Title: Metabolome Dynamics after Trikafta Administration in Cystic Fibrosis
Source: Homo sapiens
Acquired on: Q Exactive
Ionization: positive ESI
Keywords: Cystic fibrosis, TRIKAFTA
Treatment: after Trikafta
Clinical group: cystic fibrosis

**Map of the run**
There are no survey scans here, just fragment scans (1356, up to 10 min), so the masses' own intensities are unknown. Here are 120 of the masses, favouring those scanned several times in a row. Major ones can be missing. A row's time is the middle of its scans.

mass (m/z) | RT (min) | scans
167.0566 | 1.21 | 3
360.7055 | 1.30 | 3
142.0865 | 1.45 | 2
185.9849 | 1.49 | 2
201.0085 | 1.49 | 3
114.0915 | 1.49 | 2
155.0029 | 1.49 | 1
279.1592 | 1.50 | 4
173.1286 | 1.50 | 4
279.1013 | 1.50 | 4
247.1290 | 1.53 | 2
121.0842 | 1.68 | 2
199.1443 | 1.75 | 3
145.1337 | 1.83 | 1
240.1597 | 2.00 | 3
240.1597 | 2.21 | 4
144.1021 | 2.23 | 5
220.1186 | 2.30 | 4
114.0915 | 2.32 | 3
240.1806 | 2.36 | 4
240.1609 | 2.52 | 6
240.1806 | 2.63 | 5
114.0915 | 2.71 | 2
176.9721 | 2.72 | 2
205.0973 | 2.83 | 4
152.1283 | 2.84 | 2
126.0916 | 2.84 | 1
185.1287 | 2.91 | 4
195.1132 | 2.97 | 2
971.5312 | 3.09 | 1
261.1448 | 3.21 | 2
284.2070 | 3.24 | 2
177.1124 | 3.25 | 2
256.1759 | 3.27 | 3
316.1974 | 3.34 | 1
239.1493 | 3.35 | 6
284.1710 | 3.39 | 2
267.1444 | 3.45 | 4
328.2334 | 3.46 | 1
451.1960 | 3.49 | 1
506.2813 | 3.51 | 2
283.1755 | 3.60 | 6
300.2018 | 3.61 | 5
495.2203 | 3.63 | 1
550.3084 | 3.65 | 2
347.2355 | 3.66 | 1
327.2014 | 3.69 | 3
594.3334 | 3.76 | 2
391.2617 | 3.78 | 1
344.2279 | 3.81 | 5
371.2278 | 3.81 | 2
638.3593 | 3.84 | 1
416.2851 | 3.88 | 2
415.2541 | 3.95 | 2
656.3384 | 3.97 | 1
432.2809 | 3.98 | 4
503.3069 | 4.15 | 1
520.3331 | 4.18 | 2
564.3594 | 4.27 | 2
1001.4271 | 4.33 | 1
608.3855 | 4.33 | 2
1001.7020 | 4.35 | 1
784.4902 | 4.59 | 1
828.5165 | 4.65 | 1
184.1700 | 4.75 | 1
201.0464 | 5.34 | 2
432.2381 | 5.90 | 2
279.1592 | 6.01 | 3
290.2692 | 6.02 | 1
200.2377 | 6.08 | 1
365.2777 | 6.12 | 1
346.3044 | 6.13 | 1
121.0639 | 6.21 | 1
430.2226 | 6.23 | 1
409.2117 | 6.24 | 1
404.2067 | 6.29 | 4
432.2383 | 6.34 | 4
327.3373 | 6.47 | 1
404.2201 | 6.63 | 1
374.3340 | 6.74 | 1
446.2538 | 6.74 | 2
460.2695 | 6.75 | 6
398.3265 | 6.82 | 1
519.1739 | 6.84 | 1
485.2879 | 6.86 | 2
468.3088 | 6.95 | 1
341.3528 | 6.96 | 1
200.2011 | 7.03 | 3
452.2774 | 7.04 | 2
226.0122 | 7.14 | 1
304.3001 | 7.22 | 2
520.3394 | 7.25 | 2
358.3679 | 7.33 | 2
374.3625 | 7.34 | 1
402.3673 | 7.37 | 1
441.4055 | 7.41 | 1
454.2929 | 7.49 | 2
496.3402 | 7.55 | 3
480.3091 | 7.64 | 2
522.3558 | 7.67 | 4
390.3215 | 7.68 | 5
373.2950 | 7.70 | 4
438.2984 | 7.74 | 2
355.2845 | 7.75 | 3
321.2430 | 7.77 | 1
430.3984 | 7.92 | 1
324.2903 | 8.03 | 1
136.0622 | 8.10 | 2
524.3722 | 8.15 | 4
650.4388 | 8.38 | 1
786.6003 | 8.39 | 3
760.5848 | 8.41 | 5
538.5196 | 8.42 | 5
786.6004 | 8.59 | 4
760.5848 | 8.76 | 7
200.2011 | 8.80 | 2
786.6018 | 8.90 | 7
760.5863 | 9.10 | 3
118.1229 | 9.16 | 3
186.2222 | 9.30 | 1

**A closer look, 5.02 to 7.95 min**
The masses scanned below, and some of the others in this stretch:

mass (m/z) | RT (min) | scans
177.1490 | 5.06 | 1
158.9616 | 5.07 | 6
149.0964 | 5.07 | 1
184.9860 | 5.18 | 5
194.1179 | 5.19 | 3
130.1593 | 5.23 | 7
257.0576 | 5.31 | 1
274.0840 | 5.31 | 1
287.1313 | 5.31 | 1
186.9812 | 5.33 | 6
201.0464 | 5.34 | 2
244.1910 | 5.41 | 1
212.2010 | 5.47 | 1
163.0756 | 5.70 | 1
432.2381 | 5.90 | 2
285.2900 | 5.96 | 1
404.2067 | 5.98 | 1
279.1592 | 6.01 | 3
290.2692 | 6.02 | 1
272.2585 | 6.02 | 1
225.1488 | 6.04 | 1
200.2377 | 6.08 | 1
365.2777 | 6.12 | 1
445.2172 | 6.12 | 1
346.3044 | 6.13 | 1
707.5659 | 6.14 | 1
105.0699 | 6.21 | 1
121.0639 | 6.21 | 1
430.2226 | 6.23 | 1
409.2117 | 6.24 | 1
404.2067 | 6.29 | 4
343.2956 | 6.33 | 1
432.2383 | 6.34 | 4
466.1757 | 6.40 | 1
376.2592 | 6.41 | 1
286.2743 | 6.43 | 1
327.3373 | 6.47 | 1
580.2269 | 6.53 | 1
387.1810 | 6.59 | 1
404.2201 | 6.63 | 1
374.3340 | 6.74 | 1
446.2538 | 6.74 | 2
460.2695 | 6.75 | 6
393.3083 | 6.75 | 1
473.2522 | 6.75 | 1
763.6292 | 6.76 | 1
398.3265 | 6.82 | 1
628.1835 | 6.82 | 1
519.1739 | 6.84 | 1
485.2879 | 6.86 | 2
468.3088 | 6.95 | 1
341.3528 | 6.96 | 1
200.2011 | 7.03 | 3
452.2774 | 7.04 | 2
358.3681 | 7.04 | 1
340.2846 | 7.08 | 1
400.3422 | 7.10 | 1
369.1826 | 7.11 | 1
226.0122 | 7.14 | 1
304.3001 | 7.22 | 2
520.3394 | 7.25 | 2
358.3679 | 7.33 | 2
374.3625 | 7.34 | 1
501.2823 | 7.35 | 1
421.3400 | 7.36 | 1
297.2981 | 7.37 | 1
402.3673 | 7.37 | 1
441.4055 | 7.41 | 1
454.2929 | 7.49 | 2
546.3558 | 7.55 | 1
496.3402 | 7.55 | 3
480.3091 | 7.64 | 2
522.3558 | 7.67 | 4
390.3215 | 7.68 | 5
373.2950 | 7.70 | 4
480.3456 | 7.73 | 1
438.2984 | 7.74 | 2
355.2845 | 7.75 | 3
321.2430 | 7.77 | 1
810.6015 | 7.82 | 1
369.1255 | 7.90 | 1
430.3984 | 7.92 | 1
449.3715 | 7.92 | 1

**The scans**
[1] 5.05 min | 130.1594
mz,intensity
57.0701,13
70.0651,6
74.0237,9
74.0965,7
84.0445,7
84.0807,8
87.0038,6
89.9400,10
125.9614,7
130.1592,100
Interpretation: Composition C8H20N+; not identified further. A better scan would help confirm this.

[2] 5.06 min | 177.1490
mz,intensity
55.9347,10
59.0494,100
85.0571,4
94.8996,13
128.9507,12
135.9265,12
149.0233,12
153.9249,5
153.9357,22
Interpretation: Best ion formula, uncertain: C9H21O3+.
Annotated peaks: 59.0494 C3H7O+

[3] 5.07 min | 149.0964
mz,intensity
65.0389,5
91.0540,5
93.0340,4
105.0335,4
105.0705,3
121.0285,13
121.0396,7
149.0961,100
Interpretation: Composition C10H13O+; not identified further.
Annotated peaks: 149.0961 C10H13O+ precursor; 105.0705 C8H9+; 105.0335 C7H5O+; 93.0340 C6H5O+; 91.0540 C7H7+; 65.0389 C5H5+
Structure candidates, most likely first: 4-butoxyphenol, CCCCOc1ccc(O)cc1 as [M+H-H2O]+: 12%; Cuminaldehyde, CC(C)c1ccc(C=O)cc1 as [M+H]+: 4%; not listed: 84%

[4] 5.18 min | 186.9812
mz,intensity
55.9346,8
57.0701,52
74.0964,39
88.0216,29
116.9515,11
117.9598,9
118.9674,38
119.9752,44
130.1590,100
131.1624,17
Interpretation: Likely inorganic or metal-containing ion. A better scan would help confirm this.

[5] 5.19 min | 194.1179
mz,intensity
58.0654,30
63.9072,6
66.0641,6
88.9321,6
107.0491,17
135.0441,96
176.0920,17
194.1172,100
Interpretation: Tentatively (4-carboxyphenyl)methyl-trimethylazanium, C[N+](C)(C)Cc1ccc(C(=O)O)cc1 (C11H16NO2, [M]+).
Annotated peaks: 194.1172 C11H16NO2+ precursor; 135.0441 C8H7O2+; 107.0491 C7H7O+; 58.0654 C3H8N+
Structure candidates for C11H16NO2 [M]+, most likely first: (4-carboxyphenyl)methyl-trimethylazanium, C[N+](C)(C)Cc1ccc(C(=O)O)cc1: 56%; (3-carboxyphenyl)methyl-trimethylazanium, C[N+](C)(C)Cc1cccc(C(=O)O)c1: 6%; not listed: 38%

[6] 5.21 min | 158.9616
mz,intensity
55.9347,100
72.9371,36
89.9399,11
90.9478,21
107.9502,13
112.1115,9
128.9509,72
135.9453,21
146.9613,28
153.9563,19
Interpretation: Likely salt cluster ion.

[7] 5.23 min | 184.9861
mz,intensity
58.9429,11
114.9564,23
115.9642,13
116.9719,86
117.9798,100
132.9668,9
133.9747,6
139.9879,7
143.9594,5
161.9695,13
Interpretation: Likely inorganic or metal-containing ion.

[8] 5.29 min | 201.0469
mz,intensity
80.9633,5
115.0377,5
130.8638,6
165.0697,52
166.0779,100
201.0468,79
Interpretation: C13H10Cl+; most likely C13H9Cl as [M+H]+. No structure assigned.
Annotated peaks: 201.0468 C13H10Cl+ precursor; 166.0779 C13H10+•; 165.0697 C13H9+
Structure candidates, most likely first: ClC1=C2CC=CC=C2c2ccccc21 as [M+H]+: 43%; 4-Chlorobenzhydrol, OC(c1ccccc1)c1ccc(Cl)cc1 as [M+H-H2O]+: 17%; 8-chloro-2H-fluorene, Clc1cccc2c1=CC1=CCC=CC=21 as [M+H]+: 7%; not listed: 33%

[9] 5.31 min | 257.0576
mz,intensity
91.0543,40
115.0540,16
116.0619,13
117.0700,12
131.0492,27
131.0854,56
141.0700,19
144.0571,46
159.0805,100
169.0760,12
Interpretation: Best ion formula, uncertain: C11H14O5P+.
Annotated peaks: 159.0805 C11H11O+; 144.0571 C10H8O+•; 141.0700 C11H9+; 131.0854 C10H11+; 131.0492 C9H7O+; 117.0700 C9H9+; 116.0619 C9H8+•; 115.0540 C9H7+; 91.0543 C7H7+

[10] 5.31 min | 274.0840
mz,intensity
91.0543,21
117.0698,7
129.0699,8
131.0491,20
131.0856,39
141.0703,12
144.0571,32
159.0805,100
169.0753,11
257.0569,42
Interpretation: Best ion formula, uncertain: C11H17NO5P+.
Annotated peaks: 257.0569 C11H14O5P+; 141.0703 C11H9+; 131.0856 C10H11+; 131.0491 C9H7O+; 129.0699 C10H9+; 117.0698 C9H9+; 91.0543 C7H7+

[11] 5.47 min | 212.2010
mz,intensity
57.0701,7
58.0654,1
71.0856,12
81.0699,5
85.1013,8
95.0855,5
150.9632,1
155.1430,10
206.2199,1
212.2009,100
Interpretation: Composition C13H26NO+; not identified further.
Annotated peaks: 212.2009 C13H26NO+ precursor; 155.1430 C10H19O+; 95.0855 C7H11+; 85.1013 C6H13+; 81.0699 C6H9+; 71.0856 C5H11+; 58.0654 C3H8N+; 57.0701 C4H9+

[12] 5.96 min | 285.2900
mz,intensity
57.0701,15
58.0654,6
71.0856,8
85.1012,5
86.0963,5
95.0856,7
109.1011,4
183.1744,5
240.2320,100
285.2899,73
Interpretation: [M+H]+, C17H36N2O, CCCCCCCCCCCC(=O)NCCCN(C)C, N-[3-(Dimethylamino)propyl]dodecanamide [level 2] Branching and double-bond position are not determined by this spectrum.
Annotated peaks: 285.2899 C17H37N2O+ precursor; 240.2320 C15H30NO+; 183.1744 C12H23O+; 109.1011 C8H13+; 95.0856 C7H11+; 86.0963 C5H12N+; 85.1012 C6H13+; 71.0856 C5H11+; 58.0654 C3H8N+; 57.0701 C4H9+

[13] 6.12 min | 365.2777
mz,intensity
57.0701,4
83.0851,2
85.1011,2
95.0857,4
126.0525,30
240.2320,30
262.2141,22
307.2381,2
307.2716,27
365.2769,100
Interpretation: [M+Na]+ of C19H38N2O3: Lauramidopropyl betaine, CCCCCCCCCCCC(=O)NCCC[N+](C)(C)CC(=O)[O-], or an isomer much like it. Likely class: Carboxylic acids and derivatives.
Annotated peaks: 365.2769 C19H38N2NaO3+ precursor; 307.2716 C17H36N2NaO+; 262.2141 C15H29NNaO+; 240.2320 C15H30NO+; 126.0525 C4H9NNaO2+; 95.0857 C7H11+; 85.1011 C6H13+; 83.0851 C6H11+; 57.0701 C4H9+

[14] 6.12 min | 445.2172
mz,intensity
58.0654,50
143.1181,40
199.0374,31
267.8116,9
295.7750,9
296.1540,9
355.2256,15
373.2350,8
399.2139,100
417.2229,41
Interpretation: Neutral losses: CO to 417.2229. Low-mass fragments fit 143.1181 C7H15N2O+, 58.0654 C3H8N+. No formula scored well. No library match.

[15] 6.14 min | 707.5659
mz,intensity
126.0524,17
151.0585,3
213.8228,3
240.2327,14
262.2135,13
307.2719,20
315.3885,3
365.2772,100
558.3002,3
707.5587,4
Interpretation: Appears at about the same time as scan 13, and the two masses fit one molecule, C19H38N2O3, as [M+Na]+ there and [2M+Na]+ here. That would make the ion C38H76N4NaO6+.
Annotated peaks: 707.5587 C38H76N4NaO6+ precursor; 307.2719 C17H36N2NaO+; 240.2327 C15H30NO+; 126.0524 C4H9NNaO2+

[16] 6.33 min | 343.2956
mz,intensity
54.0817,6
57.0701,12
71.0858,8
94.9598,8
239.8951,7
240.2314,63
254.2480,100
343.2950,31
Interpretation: Composition C19H39N2O3+; not identified further.
Annotated peaks: 343.2950 C19H39N2O3+ precursor; 254.2480 C16H32NO+; 240.2314 C15H30NO+; 71.0858 C5H11+; 57.0701 C4H9+

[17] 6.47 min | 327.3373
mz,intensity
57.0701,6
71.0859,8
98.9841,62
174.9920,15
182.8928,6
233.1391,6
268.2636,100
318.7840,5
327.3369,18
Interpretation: Best ion formula, uncertain: C20H43N2O+.
Annotated peaks: 327.3369 C20H43N2O+ precursor; 268.2636 C17H34NO+; 71.0859 C5H11+; 57.0701 C4H9+
Structure candidates for C20H43N2O [M]+, most likely first: trimethyl-[2-[methyl(tetradecanoyl)amino]ethyl]azanium, CCCCCCCCCCCCCC(=O)N(C)CC[N+](C)(C)C: 16%; trimethyl-[3-(tetradecanoylamino)propyl]azanium, CCCCCCCCCCCCCC(=O)NCCC[N+](C)(C)C: 7%; not listed: 77%

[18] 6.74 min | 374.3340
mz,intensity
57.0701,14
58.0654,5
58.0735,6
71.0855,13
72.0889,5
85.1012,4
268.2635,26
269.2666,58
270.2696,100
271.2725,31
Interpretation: Low-mass fragments fit 71.0855 C5H11+, 57.0701 C4H9+. No formula scored well. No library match.

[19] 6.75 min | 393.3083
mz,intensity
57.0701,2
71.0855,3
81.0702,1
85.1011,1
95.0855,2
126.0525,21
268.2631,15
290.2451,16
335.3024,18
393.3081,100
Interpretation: Likely Myristamidopropyl betaine, CCCCCCCCCCCCCC(=O)NCCC[N+](C)(C)CC(=O)[O-] or a close isomer (C21H42N2O3, [M+Na]+). Likely class: Carboxylic acids and derivatives.
Annotated peaks: 393.3081 C21H42N2NaO3+ precursor; 335.3024 C19H40N2NaO+; 290.2451 C17H33NNaO+; 268.2631 C17H34NO+; 126.0525 C4H9NNaO2+; 95.0855 C7H11+; 85.1011 C6H13+; 81.0702 C6H9+; 71.0855 C5H11+; 57.0701 C4H9+

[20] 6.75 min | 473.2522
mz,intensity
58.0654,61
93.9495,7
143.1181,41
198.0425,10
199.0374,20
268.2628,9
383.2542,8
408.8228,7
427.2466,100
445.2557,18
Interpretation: Neutral losses: CO to 445.2557, CH2O2 to 427.2466. Low-mass fragments fit 143.1181 C7H15N2O+, 58.0654 C3H8N+. No formula scored well. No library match.

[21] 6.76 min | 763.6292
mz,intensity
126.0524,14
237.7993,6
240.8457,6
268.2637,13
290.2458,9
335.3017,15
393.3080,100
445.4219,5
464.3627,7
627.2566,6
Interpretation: Elutes with scan 19, and together they fit one molecule, C21H42N2O3, as [M+Na]+ there and [2M+Na]+ here. That would make the ion C42H84N4NaO6+.
Annotated peaks: 335.3017 C16H39N4O3+; 290.2458 C17H33NNaO+; 268.2637 C17H34NO+; 126.0524 C4H9NNaO2+

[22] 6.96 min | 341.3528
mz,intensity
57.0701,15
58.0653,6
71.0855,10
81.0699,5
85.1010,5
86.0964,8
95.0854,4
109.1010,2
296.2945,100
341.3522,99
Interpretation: [M+H]+ of C21H44N2O; a weak lead is N-[3-(dimethylamino)propyl]hexadecanamide, CCCCCCCCCCCCCCCC(=O)NCCCN(C)C or something close to it. Likely class: Fatty Acyls.
Annotated peaks: 341.3522 C21H45N2O+ precursor; 296.2945 C19H38NO+; 86.0964 C5H12N+; 85.1010 C6H13+; 81.0699 C6H9+; 71.0855 C5H11+; 58.0653 C3H8N+; 57.0701 C4H9+

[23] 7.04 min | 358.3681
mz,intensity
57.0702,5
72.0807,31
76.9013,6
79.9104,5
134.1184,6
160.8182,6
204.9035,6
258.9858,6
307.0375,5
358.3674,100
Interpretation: Best ion formula, uncertain: C22H48NO2+.
Annotated peaks: 358.3674 C22H48NO2+ precursor; 134.1184 C6H16NO2+; 72.0807 C4H10N+; 57.0702 C4H9+
Structure candidates, most likely first: 2-(2-hexadecoxyethoxy)-N,N-dimethylethanamine, CCCCCCCCCCCCCCCCOCCOCCN(C)C as [M+H]+: 11%; behenic-acid, CCCCCCCCCCCCCCCCCCCCCC(=O)O as [M+NH4]+: 5%; not listed: 84%

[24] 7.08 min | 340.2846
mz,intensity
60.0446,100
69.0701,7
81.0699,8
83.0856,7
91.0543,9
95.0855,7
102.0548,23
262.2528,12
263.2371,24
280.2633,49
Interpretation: Composition C20H38NO3+; not identified further.
Annotated peaks: 280.2633 C18H34NO+; 263.2371 C18H31O+; 262.2528 C18H32N+; 102.0548 C4H8NO2+; 95.0855 C7H11+; 91.0543 C7H7+; 83.0856 C6H11+; 81.0699 C6H9+; 69.0701 C5H9+; 60.0446 C2H6NO+

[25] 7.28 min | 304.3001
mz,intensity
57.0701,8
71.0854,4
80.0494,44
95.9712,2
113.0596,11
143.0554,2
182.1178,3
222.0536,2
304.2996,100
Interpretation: [M]+ of C21H38N: Cetylpyridinium, CCCCCCCCCCCCCCCC[n+]1ccccc1, or an isomer much like it.
Annotated peaks: 304.2996 C21H38N+ precursor; 80.0494 C5H6N+; 71.0854 C5H11+; 57.0701 C4H9+

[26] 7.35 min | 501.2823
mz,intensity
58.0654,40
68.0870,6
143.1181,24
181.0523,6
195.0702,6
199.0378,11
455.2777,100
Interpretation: Neutral losses: CH2O2 to 455.2777. Low-mass fragments fit 143.1181 C7H15N2O+, 58.0654 C3H8N+. Tentative formulas, best first: C25H37N6O5+, score 0.10. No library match.

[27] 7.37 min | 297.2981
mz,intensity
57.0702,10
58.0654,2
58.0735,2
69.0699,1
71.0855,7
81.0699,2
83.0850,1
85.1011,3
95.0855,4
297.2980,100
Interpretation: Low-mass fragments fit 95.0855 C7H11+, 85.1011 C6H13+, 83.0850 C6H11+, 81.0699 C6H9+, 71.0855 C5H11+, 69.0699 C5H9+, 58.0654 C3H8N+, 57.0702 C4H9+. No formula scored well. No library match.

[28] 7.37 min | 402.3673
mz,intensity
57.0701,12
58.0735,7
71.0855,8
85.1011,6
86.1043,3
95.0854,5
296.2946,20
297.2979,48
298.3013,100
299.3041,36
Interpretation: Low-mass fragments fit 85.1011 C6H13+, 71.0855 C5H11+, 57.0701 C4H9+. No formula scored well. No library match.

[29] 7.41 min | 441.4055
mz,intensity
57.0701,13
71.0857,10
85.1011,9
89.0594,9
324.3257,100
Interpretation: C26H53N2O3+; most likely C26H52N2O3 as [M+H]+. No structure assigned.
Annotated peaks: 324.3257 C21H42NO+; 85.1011 C6H13+; 71.0857 C5H11+; 57.0701 C4H9+

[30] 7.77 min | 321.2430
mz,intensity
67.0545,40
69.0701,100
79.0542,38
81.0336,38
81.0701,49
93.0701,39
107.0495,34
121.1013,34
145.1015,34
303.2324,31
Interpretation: Composition C20H33O3+; not identified further.
Annotated peaks: 303.2324 C20H31O2+; 145.1015 C11H13+; 121.1013 C9H13+; 107.0495 C7H7O+; 93.0701 C7H9+; 81.0701 C6H9+; 81.0336 C5H5O+; 79.0542 C6H7+; 69.0701 C5H9+; 67.0545 C5H7+

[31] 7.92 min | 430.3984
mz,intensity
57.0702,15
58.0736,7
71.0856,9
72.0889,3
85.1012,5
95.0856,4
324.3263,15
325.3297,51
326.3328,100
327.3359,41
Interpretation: Low-mass fragments fit 71.0856 C5H11+, 57.0702 C4H9+. No formula scored well. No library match.

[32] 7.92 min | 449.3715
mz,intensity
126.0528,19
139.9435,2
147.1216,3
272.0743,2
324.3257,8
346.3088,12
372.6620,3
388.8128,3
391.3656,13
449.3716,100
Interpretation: [M+Na]+ of C25H50N2O3; a weak lead is carboxymethyl-dimethyl-[3-(octadecanoylamino)propyl]azanium, CCCCCCCCCCCCCCCCCC(=O)NCCC[N+](C)(C)CC(=O)[O-] or something close to it.
Annotated peaks: 449.3716 C25H50N2NaO3+ precursor; 391.3656 C23H48N2NaO+; 346.3088 C21H41NNaO+; 324.3257 C21H42NO+; 126.0528 C4H9NNaO2+

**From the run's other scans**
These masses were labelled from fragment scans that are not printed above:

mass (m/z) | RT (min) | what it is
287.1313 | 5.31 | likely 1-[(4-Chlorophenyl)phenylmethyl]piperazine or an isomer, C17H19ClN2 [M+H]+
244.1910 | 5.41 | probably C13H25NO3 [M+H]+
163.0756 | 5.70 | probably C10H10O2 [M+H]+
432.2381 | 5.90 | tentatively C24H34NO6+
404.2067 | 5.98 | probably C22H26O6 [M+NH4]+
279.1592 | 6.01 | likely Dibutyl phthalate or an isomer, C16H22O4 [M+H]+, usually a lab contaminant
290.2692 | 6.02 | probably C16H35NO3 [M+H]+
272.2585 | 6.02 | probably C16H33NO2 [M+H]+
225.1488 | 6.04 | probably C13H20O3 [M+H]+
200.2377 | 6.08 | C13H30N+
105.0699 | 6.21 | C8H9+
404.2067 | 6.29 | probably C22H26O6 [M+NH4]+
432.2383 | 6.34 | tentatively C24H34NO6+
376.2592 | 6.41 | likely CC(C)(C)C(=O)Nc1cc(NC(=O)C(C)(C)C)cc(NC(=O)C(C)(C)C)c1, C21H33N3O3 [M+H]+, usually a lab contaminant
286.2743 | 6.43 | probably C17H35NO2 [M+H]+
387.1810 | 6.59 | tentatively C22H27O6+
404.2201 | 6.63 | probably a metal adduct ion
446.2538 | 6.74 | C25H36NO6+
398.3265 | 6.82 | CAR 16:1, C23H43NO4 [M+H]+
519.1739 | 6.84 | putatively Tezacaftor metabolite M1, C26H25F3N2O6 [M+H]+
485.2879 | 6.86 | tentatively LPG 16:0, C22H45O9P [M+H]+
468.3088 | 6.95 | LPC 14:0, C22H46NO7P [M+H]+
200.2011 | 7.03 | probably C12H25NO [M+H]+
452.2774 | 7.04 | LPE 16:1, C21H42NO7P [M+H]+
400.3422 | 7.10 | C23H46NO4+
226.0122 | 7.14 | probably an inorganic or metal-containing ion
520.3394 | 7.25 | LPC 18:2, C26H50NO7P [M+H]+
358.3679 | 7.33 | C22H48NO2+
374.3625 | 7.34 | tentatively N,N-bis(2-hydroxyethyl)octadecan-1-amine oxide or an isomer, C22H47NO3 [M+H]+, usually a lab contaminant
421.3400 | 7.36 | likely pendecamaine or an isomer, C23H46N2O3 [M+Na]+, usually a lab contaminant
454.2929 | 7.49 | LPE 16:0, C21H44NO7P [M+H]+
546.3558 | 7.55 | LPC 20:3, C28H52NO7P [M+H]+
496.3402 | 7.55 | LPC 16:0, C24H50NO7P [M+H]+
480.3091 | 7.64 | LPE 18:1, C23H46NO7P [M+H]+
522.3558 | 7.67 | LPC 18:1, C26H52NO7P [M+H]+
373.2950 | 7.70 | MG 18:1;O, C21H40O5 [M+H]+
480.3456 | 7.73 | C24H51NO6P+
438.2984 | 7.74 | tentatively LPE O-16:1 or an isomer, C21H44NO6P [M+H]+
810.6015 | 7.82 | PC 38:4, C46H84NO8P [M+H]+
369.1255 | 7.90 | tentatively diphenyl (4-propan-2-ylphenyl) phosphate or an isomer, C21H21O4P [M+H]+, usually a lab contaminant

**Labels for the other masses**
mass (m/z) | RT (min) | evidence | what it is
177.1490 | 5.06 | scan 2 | tentatively C9H21O3+
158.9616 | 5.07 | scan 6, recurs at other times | probably a salt cluster ion (perhaps background, or a peak's tail)
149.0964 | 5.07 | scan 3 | C10H13O+
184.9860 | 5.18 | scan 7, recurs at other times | probably an inorganic or metal-containing ion (perhaps background, or a peak's tail)
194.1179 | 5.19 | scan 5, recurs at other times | tentatively (4-carboxyphenyl)methyl-trimethylazanium, C11H16NO2 [M]+, usually a lab contaminant (perhaps background, or a peak's tail)
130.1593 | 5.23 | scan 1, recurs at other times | probably C8H20N+ (perhaps background, or a peak's tail)
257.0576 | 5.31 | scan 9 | tentatively C11H14O5P+
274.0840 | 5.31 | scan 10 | tentatively C11H17NO5P+
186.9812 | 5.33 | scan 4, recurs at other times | probably an inorganic or metal-containing ion (perhaps background, or a peak's tail)
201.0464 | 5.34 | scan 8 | probably C13H9Cl [M+H]+
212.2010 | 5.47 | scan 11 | C13H26NO+
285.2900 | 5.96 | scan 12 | putatively N-[3-(Dimethylamino)propyl]dodecanamide or an isomer, C17H36N2O [M+H]+, usually a lab contaminant
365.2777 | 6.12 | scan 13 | Lauramidopropyl betaine or an isomer, C19H38N2O3 [M+Na]+, usually a lab contaminant
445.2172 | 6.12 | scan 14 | no label
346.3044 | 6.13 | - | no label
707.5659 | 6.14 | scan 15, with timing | probably [2M+Na]+ of the molecule that gives 365.2777 (Lauramidopropyl betaine or an isomer), usually a lab contaminant
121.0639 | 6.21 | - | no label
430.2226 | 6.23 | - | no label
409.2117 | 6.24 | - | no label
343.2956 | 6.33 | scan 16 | C19H39N2O3+
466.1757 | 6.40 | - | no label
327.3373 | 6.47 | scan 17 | tentatively C20H43N2O+
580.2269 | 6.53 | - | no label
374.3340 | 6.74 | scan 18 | no label
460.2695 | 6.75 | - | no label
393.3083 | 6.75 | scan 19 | likely Myristamidopropyl betaine or an isomer, C21H42N2O3 [M+Na]+, usually a lab contaminant
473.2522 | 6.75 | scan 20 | no label
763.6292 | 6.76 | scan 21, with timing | probably [2M+Na]+ of the molecule that gives 393.3083 (likely Myristamidopropyl betaine or an isomer), usually a lab contaminant
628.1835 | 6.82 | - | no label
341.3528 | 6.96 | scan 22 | tentatively N-[3-(dimethylamino)propyl]hexadecanamide or an isomer, C21H44N2O [M+H]+, usually a lab contaminant
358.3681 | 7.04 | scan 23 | tentatively C22H48NO2+
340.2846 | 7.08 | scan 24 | C20H38NO3+
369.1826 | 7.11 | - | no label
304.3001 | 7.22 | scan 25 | Cetylpyridinium or an isomer, C21H38N [M]+, usually a lab contaminant
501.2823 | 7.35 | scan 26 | no label
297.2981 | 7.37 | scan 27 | no label
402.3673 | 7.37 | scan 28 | no label
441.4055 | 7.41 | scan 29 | probably C26H52N2O3 [M+H]+
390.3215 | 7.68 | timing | probably [M+NH4]+ of the molecule that gives 373.2950 (MG 18:1;O)
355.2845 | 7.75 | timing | probably [M+H-H2O]+ of the molecule that gives 373.2950 (MG 18:1;O)
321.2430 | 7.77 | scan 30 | C20H33O3+
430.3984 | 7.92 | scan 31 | no label
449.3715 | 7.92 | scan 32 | tentatively carboxymethyl-dimethyl-[3-(octadecanoylamino)propyl]azanium or an isomer, C25H50N2O3 [M+Na]+, usually a lab contaminant

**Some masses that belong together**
- At 6.12 min, 2 masses probably come from one molecule, Lauramidopropyl betaine or an isomer (C19H38N2O3), usually a lab contaminant: 365.2777 [M+Na]+ and 707.5659 [2M+Na]+.
- At 6.75 min, 2 masses probably come from one molecule, likely Myristamidopropyl betaine or an isomer (C21H42N2O3), usually a lab contaminant: 393.3083 [M+Na]+ and 763.6292 [2M+Na]+.
- At 7.70 min, 3 masses probably come from one molecule, MG 18:1;O (C21H40O5): 373.2950 [M+H]+, 390.3215 [M+NH4]+ and 355.2845 [M+H-H2O]+.